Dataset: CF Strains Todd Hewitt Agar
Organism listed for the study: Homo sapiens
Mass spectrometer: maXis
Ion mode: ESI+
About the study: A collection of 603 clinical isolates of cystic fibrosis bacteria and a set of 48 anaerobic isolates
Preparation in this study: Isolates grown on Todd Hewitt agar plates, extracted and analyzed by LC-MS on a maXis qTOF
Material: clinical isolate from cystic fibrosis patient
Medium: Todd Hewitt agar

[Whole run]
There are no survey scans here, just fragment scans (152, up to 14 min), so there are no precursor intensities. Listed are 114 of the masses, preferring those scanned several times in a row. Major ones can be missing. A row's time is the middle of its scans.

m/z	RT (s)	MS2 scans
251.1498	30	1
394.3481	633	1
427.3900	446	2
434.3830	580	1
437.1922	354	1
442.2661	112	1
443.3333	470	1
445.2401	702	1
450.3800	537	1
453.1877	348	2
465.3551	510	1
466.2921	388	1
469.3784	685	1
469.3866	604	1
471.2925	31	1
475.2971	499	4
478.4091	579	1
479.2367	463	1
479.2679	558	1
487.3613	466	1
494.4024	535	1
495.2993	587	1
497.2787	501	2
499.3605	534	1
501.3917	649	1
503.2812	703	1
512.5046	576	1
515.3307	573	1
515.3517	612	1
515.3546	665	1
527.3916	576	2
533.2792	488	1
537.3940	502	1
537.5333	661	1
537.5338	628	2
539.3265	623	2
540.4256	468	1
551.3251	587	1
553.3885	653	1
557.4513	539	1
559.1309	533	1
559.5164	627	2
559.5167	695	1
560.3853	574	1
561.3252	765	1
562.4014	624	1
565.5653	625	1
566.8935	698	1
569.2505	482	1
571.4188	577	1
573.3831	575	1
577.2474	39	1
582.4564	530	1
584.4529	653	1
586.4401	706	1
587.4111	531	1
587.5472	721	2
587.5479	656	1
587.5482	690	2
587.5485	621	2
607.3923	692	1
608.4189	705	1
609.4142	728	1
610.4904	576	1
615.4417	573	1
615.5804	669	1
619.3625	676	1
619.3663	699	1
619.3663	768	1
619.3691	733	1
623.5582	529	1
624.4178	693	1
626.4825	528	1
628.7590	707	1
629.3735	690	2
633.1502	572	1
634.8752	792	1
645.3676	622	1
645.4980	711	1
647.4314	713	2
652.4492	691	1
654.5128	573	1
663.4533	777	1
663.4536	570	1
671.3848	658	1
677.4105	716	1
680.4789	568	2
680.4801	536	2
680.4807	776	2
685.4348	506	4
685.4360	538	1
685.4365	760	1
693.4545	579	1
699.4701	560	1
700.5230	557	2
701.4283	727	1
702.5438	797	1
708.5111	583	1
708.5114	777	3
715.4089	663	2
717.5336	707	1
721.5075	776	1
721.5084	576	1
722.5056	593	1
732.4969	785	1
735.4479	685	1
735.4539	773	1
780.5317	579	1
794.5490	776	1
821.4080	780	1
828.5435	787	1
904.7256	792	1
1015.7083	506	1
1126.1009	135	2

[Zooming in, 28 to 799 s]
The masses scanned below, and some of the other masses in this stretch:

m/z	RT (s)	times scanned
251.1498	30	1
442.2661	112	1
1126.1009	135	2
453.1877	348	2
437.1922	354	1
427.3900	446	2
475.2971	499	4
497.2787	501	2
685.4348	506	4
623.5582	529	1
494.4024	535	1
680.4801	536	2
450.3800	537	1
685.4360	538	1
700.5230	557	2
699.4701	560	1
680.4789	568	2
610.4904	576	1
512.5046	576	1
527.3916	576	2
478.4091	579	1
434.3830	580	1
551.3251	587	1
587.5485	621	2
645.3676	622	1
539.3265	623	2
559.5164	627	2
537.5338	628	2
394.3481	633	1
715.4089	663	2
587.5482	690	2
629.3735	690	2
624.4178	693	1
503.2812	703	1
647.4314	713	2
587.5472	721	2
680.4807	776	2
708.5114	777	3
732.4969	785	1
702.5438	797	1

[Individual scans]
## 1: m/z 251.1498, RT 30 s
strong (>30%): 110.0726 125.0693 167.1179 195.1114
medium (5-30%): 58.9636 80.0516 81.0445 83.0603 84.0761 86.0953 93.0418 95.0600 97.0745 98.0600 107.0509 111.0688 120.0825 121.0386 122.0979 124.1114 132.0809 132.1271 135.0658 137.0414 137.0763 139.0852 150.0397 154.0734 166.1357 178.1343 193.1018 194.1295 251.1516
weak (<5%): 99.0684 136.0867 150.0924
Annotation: Best ion formula, uncertain: C12H19N4O2+. Estimated probability 0.51.
Peak formulas, by exact mass: 81.0445 C4H5N2+; 83.0603 C4H7N2+; 86.0953 C5H12N+; 95.0600 C5H7N2+; 97.0745 C5H9N2+; 98.0600 C5H8NO+; 121.0386 C6H5N2O+; 124.1114 C8H14N+; 125.0693 C6H9N2O+; 132.0809 C9H10N+; 135.0658 C6H7N4+; 136.0867 C7H10N3+; 139.0852 C7H11N2O+; 167.1179 C9H15N2O+ (C3H4N2O lost); 178.1343 C10H16N3+ (C2H3NO2 lost); 195.1114 C10H15N2O2+ (C2H4N2 lost); 251.1516 precursor

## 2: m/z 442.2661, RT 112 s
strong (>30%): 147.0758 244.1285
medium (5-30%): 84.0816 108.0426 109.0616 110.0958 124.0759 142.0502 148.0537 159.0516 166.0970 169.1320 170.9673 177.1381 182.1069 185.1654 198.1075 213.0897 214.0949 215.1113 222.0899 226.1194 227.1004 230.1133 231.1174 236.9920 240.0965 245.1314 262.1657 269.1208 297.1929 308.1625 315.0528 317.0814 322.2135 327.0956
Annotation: Best ion formula, uncertain: C20H36N5O6+. The call may need more than this one scan. Estimated probability 0.65.
Peak formulas, by exact mass: 84.0816 C5H10N+; 109.0616 C2H9N2O3+; 110.0958 C7H12N+; 124.0759 C7H10NO+; 142.0502 C6H8NO3+; 147.0758 C5H11N2O3+; 159.0516 C4H7N4O3+; 166.0970 C8H12N3O+; 169.1320 C9H17N2O+; 177.1381 C11H17N2+; 185.1654 C10H21N2O+; 198.1075 C5H16N3O5+; 213.0897 C14H13O2+; 222.0899 C15H12NO+; 230.1133 C9H16N3O4+; 240.0965 C10H14N3O4+; 244.1285 C10H18N3O4+; 322.2135 C17H28N3O3+

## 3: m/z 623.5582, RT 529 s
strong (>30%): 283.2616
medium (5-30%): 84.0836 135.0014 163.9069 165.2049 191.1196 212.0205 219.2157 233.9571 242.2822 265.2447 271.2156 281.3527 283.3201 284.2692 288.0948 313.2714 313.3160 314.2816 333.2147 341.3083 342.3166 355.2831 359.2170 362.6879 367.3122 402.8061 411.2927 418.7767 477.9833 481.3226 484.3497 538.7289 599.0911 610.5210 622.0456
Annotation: Best ion formula, uncertain: C39H75O5+.

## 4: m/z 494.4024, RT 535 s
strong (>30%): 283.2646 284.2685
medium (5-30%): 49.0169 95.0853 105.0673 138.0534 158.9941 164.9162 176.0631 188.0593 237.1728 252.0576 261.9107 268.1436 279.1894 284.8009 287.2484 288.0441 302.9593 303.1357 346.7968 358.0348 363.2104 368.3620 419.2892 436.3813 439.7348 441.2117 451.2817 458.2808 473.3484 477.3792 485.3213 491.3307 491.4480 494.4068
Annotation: Small ions: 95.0853 C7H11+. Candidate ion formulas, none certain: C33H52NO2+ 0.27. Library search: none.

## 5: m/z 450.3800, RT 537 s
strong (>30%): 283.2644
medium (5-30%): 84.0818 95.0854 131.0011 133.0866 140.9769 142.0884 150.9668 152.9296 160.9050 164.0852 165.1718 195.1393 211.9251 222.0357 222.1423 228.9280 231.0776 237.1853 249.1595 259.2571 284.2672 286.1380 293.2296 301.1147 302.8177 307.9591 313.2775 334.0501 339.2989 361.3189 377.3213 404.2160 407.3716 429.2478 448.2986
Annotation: Best ion formula, uncertain: C24H52NO6+. Much of the strong signal is not assigned to this ion.

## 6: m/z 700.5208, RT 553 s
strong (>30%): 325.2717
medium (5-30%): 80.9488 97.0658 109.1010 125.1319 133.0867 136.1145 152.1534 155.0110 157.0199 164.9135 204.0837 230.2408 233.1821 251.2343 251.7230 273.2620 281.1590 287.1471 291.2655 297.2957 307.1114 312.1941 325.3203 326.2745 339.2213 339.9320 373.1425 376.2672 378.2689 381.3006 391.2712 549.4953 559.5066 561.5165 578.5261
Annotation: Best ion formula, uncertain: C39H75NO7P+. A better scan would help confirm this. Estimated probability 0.64.
Peak formulas, by exact mass: 97.0658 C6H9O+; 109.1010 C8H13+; 125.1319 C9H17+; 251.2343 C17H31O+; 291.2655 C20H35O+; 325.2717 C20H37O3+; 381.3006 C23H41O4+; 549.4953 C32H70O4P+; 559.5066 C37H67O3+

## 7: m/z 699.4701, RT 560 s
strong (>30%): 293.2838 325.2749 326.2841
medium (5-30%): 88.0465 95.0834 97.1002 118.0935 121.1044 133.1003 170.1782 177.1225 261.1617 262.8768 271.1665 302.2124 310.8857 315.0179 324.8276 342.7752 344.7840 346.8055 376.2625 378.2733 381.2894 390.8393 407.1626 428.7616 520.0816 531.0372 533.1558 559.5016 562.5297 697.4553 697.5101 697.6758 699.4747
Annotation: Small ions: 97.1002 C7H13+. No confident formula. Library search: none.

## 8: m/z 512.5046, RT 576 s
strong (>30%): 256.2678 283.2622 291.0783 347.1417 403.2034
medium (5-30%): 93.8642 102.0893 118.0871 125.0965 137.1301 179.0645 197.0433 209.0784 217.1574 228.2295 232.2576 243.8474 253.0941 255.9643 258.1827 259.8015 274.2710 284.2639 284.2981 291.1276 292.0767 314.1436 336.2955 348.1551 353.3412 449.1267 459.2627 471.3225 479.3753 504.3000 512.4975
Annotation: Best ion formula, uncertain: C32H66NO3+. The call may need more than this one scan. Much of the strong signal is not assigned to this ion.

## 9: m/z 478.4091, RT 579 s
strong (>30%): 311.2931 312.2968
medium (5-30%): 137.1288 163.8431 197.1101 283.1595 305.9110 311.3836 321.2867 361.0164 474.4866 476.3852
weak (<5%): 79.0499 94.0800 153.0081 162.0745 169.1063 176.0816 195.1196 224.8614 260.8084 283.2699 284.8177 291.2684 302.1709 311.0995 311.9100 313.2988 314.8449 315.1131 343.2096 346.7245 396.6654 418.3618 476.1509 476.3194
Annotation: Best ion formula, uncertain: C26H56NO6+. A better scan would help confirm this. Much of the strong signal is not assigned to this ion.

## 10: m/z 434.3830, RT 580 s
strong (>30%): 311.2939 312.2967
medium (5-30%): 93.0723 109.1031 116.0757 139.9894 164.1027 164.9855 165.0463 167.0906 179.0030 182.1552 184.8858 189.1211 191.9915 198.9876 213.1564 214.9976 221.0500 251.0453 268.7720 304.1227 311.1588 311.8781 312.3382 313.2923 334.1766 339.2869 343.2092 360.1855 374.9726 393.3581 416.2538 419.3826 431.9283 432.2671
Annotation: Best ion formula, uncertain: C24H52NO5+. Much of the strong signal is not assigned to this ion.

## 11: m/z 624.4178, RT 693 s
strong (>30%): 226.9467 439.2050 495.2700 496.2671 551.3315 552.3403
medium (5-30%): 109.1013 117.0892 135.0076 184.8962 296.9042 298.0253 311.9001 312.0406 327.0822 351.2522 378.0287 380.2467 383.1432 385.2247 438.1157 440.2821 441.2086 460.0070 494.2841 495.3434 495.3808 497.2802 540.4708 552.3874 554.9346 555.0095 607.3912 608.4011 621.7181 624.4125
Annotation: Neutral losses: NH3 to 607.3912. Small ions: 109.1013 C8H13+. Candidate ion formulas, none certain: C33H58N3O8+ 0.16. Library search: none.

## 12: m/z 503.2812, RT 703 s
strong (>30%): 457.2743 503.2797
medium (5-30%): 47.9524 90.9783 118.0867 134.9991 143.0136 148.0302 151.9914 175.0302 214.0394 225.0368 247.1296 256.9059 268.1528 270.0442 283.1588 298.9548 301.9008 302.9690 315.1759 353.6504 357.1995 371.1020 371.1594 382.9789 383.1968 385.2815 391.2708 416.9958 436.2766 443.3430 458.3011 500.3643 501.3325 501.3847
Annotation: Neutral losses: CH2O2 to 457.2743. Small ions: 118.0867 C5H12NO2+. No confident formula. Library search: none.

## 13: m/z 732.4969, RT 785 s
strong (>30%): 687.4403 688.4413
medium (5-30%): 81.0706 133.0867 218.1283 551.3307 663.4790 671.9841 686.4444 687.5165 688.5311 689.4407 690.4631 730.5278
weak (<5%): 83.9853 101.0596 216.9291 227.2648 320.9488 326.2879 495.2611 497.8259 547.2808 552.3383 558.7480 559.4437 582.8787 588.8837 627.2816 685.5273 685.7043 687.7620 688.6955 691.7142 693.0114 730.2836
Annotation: Neutral losses: C2H7N to 687.4403. Small ions: 81.0706 C6H9+. No confident formula. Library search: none.

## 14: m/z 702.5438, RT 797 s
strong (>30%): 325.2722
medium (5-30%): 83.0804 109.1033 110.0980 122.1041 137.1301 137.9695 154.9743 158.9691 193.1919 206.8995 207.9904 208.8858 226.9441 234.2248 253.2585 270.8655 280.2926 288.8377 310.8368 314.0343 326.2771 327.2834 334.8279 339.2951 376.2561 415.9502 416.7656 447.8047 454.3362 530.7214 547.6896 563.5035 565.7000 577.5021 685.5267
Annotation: Probably PA O-36:3, C39H73O7P, as [M+NH4]+.

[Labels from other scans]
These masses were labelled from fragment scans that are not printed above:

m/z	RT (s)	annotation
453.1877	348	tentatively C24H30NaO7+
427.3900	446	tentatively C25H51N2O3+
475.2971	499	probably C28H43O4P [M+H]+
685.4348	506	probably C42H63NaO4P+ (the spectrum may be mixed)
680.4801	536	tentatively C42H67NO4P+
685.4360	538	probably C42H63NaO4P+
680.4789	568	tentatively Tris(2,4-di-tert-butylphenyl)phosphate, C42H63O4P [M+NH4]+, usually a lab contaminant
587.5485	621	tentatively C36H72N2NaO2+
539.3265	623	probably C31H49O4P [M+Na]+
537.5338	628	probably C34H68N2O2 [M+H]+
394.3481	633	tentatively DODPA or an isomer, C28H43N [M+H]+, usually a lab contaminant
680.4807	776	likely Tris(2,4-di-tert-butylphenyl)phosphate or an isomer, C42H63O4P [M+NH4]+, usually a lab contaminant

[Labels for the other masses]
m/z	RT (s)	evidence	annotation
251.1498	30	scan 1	tentatively C12H19N4O2+
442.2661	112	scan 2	tentatively C20H36N5O6+
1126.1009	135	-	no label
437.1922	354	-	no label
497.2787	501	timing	probably [M+Na]+ of the molecule that gives 475.2971 (C28H43O4P)
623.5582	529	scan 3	tentatively C39H75O5+
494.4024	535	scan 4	no label
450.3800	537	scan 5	tentatively C24H52NO6+ (the spectrum may be mixed)
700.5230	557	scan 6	tentatively C39H75NO7P+
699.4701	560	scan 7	no label
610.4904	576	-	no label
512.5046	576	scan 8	tentatively C32H66NO3+ (the spectrum may be mixed)
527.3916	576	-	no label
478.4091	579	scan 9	tentatively C26H56NO6+ (the spectrum may be mixed)
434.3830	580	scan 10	tentatively C24H52NO5+ (the spectrum may be mixed)
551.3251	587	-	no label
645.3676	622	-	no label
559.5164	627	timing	probably [M+Na]+ of the molecule that gives 537.5338 (C34H68N2O2)
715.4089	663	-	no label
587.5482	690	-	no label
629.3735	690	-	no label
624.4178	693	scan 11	no label
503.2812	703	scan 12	no label
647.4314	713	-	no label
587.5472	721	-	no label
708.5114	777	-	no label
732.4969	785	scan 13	no label
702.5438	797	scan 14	likely PA O-36:3, C39H73O7P [M+NH4]+

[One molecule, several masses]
- At 499 s, 2 masses probably come from one molecule, C28H43O4P: 475.2971 [M+H]+ and 497.2787 [M+Na]+.
- At 628 s, 2 masses probably come from one molecule, C34H68N2O2: 537.5338 [M+H]+ and 559.5164 [M+Na]+.